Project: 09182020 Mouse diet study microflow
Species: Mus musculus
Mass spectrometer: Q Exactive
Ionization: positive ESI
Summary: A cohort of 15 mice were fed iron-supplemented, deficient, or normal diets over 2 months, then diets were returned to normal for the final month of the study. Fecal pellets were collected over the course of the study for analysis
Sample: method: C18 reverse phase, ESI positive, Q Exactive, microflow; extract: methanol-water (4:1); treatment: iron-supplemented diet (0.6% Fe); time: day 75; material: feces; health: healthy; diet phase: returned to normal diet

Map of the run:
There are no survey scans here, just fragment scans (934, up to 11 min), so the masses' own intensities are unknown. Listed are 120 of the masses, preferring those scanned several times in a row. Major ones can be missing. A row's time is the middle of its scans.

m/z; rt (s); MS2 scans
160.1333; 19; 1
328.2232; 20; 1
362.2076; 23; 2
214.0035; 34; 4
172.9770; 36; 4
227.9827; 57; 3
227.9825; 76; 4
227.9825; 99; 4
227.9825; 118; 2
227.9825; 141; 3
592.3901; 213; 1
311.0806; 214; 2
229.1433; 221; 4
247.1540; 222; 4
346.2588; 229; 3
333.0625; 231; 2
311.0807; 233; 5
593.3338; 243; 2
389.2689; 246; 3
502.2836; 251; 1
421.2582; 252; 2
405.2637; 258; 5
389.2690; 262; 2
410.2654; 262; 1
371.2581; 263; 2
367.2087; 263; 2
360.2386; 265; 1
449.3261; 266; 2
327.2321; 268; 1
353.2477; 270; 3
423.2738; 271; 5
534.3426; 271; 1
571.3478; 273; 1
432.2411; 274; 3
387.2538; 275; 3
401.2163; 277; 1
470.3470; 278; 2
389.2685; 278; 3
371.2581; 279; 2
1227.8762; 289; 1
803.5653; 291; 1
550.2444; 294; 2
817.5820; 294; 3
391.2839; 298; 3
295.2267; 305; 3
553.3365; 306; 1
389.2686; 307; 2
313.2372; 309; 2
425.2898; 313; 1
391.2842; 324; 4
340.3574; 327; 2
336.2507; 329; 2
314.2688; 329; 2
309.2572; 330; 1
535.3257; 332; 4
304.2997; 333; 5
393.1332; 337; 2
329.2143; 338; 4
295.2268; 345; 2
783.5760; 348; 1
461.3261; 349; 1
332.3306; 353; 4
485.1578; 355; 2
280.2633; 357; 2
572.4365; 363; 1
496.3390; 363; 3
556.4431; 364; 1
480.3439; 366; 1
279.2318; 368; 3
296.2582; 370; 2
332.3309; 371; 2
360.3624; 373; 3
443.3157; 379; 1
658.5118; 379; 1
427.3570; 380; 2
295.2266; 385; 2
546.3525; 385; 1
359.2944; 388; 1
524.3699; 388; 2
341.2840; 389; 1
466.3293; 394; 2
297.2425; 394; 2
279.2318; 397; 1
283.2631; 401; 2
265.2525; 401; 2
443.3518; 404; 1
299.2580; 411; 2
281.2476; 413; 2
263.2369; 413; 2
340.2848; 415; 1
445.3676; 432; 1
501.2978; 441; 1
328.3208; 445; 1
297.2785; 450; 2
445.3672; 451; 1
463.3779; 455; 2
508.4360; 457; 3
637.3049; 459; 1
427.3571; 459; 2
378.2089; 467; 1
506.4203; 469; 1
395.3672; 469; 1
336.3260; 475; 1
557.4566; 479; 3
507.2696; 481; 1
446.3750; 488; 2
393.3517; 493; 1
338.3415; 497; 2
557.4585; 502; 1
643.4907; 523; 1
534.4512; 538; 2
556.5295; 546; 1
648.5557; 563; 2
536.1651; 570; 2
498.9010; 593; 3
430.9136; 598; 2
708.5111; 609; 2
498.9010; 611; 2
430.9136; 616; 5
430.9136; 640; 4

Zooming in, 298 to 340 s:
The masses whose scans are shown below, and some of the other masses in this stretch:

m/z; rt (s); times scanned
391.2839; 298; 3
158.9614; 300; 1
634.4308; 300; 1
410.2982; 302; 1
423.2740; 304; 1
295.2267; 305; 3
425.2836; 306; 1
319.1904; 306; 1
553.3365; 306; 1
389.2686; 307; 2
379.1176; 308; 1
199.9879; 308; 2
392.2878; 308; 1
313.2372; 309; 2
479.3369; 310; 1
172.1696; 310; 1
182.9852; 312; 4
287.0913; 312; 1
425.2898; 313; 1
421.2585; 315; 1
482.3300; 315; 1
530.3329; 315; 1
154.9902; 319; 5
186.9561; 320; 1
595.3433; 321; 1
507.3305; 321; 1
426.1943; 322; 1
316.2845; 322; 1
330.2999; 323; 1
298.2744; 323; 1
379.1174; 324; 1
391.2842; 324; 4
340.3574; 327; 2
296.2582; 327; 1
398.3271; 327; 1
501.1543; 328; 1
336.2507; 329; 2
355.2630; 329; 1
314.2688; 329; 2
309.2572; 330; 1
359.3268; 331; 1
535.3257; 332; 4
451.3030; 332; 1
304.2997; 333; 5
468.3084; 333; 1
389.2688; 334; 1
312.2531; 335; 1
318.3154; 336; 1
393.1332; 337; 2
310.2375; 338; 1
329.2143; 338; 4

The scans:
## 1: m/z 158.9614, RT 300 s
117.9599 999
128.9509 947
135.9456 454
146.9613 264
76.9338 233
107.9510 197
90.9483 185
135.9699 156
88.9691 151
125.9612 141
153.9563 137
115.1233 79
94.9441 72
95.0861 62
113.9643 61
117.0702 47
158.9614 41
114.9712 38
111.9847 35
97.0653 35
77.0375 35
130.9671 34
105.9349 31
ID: Reads as salt cluster ion. Confidence 0.80.

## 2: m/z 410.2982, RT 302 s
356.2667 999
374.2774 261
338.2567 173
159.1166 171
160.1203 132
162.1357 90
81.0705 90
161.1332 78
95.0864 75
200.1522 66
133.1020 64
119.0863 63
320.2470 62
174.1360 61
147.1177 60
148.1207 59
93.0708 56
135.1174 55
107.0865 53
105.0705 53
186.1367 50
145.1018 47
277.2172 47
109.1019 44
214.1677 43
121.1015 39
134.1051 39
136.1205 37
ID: Precursor loses 2 H2O to 374.2774, 3 H2O to 356.2667. Ion formula C24H41O5+; adduct and structure open. What was isolated is the M+1 isotope of that ion.

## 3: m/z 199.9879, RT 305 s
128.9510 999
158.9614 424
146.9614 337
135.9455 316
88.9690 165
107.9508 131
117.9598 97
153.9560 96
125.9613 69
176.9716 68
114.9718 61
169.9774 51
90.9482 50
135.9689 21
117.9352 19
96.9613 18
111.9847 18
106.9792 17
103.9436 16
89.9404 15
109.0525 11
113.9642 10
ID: Reads as inorganic or metal-containing ion. Confidence 0.80.

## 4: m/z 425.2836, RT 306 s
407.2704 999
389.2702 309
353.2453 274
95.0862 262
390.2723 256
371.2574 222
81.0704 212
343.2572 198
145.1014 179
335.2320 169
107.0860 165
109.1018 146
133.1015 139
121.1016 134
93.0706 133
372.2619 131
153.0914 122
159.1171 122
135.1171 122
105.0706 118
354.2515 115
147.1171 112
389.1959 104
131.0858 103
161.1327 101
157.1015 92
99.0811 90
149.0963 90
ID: Small ions: 145.1014 C11H13+, 109.1018 C8H13+, 107.0860 C8H11+, 95.0862 C7H11+, 81.0704 C6H9+. No formula scored well. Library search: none.

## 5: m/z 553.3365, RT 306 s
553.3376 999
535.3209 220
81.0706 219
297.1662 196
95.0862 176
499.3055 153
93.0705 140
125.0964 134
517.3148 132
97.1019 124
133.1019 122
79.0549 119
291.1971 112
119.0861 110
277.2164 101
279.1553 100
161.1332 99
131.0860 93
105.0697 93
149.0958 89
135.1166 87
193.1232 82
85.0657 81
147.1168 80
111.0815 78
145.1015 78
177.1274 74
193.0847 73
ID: Precursor loses 3 H2O to 499.3055. Ion formula probably C30H49O9+. Confidence 0.79.
Ranked candidates for C30H48O9 [M+H]+:
CCC(O)C(C)C1OC1CC(C)C=CC=C(C)C1OC(=O)CC(O)CCC(O)(COC(C)=O)C(O)C=CC1C, p=0.04
Pladienolide E, CCC(O)C(C)(O)C1OC1CC(C)C=CC=C(C)C1OC(=O)CC(O)CCC(C)(O)C(OC(C)=O)C=CC1C, p=0.03
CCC(O)C(C)C1OC1CC(C)(O)C=CC=C(C)C1OC(=O)CC(O)CCC(C)(OC)C(OC=O)C=CC1C, p=0.03
other, p=0.90

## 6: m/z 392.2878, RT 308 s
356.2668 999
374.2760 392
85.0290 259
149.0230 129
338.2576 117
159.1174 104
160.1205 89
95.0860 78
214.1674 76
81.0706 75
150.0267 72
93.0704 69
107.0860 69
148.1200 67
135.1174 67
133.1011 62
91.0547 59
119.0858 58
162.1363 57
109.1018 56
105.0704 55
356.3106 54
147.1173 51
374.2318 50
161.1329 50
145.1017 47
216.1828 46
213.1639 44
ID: Precursor loses 2 H2O to 356.2668, 3 H2O to 338.2576. Ion formula C24H39O4+; adduct and structure open. What was isolated is the M+1 isotope of that ion.

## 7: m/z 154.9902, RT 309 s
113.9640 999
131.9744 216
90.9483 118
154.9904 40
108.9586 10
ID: Reads as inorganic or metal-containing ion. Confidence 0.80.

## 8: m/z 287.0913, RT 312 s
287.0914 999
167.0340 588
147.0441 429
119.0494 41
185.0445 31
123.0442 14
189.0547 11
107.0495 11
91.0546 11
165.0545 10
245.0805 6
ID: [M+H]+ of C16H14O5; best candidate, uncertain: Sakuranetin, COc1cc(O)c2c(c1)OC(c1ccc(O)cc1)CC2=O. Confidence 0.59. Class: Flavonoids.
Ranked candidates for C16H14O5 [M+H]+:
Sakuranetin, COc1cc(O)c2c(c1)OC(c1ccc(O)cc1)CC2=O, p=0.59
other, p=0.41

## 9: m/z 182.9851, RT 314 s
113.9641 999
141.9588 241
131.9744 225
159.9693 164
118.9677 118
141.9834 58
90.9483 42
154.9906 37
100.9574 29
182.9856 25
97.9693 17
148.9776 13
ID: Reads as inorganic or metal-containing ion. Confidence 0.80.

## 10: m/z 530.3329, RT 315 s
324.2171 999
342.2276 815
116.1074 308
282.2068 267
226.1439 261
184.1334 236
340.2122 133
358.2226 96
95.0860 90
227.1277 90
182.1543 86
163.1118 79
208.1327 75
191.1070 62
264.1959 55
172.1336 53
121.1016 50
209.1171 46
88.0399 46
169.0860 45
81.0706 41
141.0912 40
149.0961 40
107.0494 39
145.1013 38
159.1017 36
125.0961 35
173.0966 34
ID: Ion formula probably C27H48NO9+. Confidence 0.56.

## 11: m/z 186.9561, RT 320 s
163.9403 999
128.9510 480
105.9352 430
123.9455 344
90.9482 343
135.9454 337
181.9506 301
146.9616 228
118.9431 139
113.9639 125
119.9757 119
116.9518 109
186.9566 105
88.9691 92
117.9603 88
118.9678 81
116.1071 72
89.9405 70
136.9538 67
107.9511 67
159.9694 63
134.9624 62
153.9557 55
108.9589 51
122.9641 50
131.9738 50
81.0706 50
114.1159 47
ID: Reads as inorganic or metal-containing ion. Confidence 0.80.

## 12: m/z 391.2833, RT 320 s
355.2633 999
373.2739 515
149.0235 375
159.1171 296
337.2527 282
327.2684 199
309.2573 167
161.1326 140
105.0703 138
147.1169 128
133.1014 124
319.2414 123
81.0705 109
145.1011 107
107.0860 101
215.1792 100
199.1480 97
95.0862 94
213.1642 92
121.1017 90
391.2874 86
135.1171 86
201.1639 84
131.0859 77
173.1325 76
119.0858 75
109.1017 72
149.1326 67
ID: Precursor loses H2O to 373.2739, 2 H2O to 355.2633, 3 H2O to 337.2527, CH2O2 + H2O to 327.2684. Assigned product ions: 373.2739 C24H37O3+, 355.2633 C24H35O2+, 149.0235 C8H5O3+. Likely 12-Ketolithocholic acid, CC(CCC(=O)O)C1CCC2C3CCC4CC(O)CCC4(C)C3CC(=O)C12C or a close isomer (C24H38O4, [M+H]+). Confidence 0.74. Class: Steroids and steroid derivatives.
Ranked candidates for C24H38O4 [M+H]+:
12-Ketolithocholic acid, CC(CCC(=O)O)C1CCC2C3CCC4CC(O)CCC4(C)C3CC(=O)C12C, p=0.28
3beta-Hydroxy-11-oxo-5beta-cholan-24-oic Acid, CC(CCC(=O)O)C1CCC2C3CCC4CC(O)CCC4(C)C3C(=O)CC12C, p=0.12
3alpha,7beta-Dihydroxy-5beta-chol-22-en-24-oic Acid, CC(C=CC(=O)O)C1CCC2C3C(O)CC4CC(O)CCC4(C)C3CCC12C, p=0.06
7beta-Hydroxy-12-oxo-5beta-cholan-24-oic Acid, CC(CCC(=O)O)C1CCC2C3C(O)CC4CCCCC4(C)C3CC(=O)C12C, p=0.05
other, p=0.49

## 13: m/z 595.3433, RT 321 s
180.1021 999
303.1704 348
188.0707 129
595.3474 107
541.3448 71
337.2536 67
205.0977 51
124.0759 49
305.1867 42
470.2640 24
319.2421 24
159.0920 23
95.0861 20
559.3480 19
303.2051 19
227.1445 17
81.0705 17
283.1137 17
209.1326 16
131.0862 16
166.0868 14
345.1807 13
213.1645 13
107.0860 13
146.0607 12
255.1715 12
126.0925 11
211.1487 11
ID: Candidate ion formulas, none certain: C27H51N2O12+ 0.58. Under C27H51N2O12+: fragments: 303.1704 C17H23N2O3+, 188.0707 C11H10NO2+, 180.1021 C10H14NO2+. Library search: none.

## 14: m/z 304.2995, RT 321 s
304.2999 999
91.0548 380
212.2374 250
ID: Assigned ions: 212.2374 C14H30N+, 91.0548 C7H7+. [M]+ of C21H38N: Benzododecinium, CCCCCCCCCCCC[N+](C)(C)Cc1ccccc1, or an isomer much like it. Confidence 0.97.

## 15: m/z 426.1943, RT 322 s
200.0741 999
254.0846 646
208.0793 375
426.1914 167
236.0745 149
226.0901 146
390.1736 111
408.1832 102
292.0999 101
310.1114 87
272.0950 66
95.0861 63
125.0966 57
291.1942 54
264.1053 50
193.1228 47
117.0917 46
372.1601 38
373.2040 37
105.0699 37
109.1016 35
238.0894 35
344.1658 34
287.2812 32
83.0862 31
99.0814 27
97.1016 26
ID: Precursor loses 2 H2O to 390.1736. Ion formula probably C21H32NO6S+. Confidence 0.69.

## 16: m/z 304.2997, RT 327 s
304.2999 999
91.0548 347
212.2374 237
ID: Fragment formulas: 212.2374 C14H30N+, 91.0548 C7H7+. [M]+ of C21H38N: Benzododecinium, CCCCCCCCCCCC[N+](C)(C)Cc1ccccc1, or an isomer much like it. Confidence 0.97.

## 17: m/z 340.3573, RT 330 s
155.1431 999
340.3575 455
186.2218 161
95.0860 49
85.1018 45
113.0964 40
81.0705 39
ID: Fragment formulas: 186.2218 C12H28N+, 155.1431 C10H19O+, 95.0860 C7H11+. Ion formula C22H46NO+; adduct and structure open. Confidence 1.00.

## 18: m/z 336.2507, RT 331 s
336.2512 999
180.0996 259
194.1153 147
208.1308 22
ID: C18H35NNaO3+; most likely C18H35NO3 as [M+Na]+. No structure assigned. Confidence 0.72. Class: Carboxylic acids and derivatives. This scan alone may not settle the call.
Ranked candidates for C18H35NO3 [M+Na]+:
N-palmitoylglycine, CCCCCCCCCCCCCCCC(=O)NCC(=O)O, p=0.25
other, p=0.75

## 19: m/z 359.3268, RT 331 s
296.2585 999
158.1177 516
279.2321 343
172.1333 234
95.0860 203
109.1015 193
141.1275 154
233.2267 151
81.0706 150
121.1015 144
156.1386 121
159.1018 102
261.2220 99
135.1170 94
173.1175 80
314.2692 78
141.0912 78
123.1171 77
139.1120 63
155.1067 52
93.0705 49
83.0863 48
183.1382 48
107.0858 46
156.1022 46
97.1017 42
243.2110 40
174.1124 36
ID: Ion formula probably C20H43N2O3+. Confidence 0.67.

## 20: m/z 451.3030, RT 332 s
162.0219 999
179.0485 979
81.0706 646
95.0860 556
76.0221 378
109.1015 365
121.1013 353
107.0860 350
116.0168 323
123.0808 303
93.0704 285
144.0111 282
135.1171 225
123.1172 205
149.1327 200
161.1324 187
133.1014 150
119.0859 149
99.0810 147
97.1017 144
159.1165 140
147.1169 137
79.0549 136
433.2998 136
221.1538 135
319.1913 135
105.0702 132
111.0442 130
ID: Small ions: 123.0808 C8H11O+, 109.1015 C8H13+, 107.0860 C8H11+, 95.0860 C7H11+, 81.0706 C6H9+. No formula scored well. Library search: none.

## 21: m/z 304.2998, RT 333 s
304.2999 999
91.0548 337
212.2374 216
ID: [M]+ of C21H38N: Benzododecinium, CCCCCCCCCCCC[N+](C)(C)Cc1ccccc1, or an isomer much like it. Confidence 0.97.

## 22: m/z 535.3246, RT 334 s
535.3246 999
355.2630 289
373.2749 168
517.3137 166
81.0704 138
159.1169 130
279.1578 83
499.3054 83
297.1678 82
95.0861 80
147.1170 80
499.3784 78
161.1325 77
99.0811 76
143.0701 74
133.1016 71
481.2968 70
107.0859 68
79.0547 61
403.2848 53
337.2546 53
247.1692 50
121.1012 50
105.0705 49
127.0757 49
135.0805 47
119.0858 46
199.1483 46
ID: Precursor loses 2 H2O to 499.3054, C5H8O4 to 403.2848, C6H12O6 to 355.2630. Ion formula probably C30H47O8+. This scan alone may not settle the call. Confidence 0.88.

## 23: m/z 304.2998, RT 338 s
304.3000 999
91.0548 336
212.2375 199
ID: Assigned ions: 212.2375 C14H30N+, 91.0548 C7H7+. [M]+ of C21H38N: Benzododecinium, CCCCCCCCCCCC[N+](C)(C)Cc1ccccc1, or an isomer much like it. Confidence 0.97. Class: Benzene and substituted derivatives.

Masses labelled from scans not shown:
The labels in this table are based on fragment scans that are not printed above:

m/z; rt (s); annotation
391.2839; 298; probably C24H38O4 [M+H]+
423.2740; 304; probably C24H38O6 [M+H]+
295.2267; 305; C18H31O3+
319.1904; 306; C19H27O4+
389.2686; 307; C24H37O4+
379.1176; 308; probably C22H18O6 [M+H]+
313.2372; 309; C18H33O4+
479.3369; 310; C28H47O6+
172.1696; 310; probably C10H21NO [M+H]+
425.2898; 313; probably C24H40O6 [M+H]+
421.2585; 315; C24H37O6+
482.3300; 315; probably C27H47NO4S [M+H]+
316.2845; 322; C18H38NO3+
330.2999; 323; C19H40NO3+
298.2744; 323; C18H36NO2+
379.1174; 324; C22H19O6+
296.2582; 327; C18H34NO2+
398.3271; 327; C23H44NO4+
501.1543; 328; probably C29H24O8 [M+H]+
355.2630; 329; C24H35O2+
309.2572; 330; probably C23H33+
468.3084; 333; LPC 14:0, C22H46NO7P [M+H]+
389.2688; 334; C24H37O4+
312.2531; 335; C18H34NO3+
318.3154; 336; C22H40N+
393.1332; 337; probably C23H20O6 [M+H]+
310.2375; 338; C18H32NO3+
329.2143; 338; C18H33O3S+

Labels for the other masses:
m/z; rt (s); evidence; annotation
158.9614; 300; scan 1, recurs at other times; probably a salt cluster ion (perhaps background, or a peak's tail)
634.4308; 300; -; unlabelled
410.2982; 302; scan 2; perhaps an isotope peak of C24H41O5+
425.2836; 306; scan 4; unlabelled
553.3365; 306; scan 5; tentatively C30H49O9+
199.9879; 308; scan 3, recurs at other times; probably an inorganic or metal-containing ion (perhaps background, or a peak's tail)
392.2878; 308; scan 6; perhaps an isotope peak of C24H39O4+
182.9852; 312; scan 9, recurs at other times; probably an inorganic or metal-containing ion (perhaps background, or a peak's tail)
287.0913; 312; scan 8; tentatively Sakuranetin, C16H14O5 [M+H]+
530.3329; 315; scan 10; tentatively C27H48NO9+
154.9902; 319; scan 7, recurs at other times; probably an inorganic or metal-containing ion (perhaps background, or a peak's tail)
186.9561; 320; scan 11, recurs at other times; probably an inorganic or metal-containing ion (perhaps background, or a peak's tail)
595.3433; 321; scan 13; unlabelled
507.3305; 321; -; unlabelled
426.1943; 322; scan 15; tentatively C21H32NO6S+
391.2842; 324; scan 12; likely 12-Ketolithocholic acid or an isomer, C24H38O4 [M+H]+
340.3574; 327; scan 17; C22H46NO+
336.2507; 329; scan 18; probably C18H35NO3 [M+Na]+
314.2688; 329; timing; probably [M+H]+ of the molecule that gives 336.2507 (C18H35NO3)
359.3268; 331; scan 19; tentatively C20H43N2O3+
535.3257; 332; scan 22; tentatively C30H47O8+
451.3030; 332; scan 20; unlabelled
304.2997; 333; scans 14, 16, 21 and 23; Benzododecinium or an isomer, C21H38N [M]+, usually a lab contaminant

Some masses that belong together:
- At 329 s, 2 masses probably come from one molecule, C18H35NO3: 336.2507 [M+Na]+ and 314.2688 [M+H]+.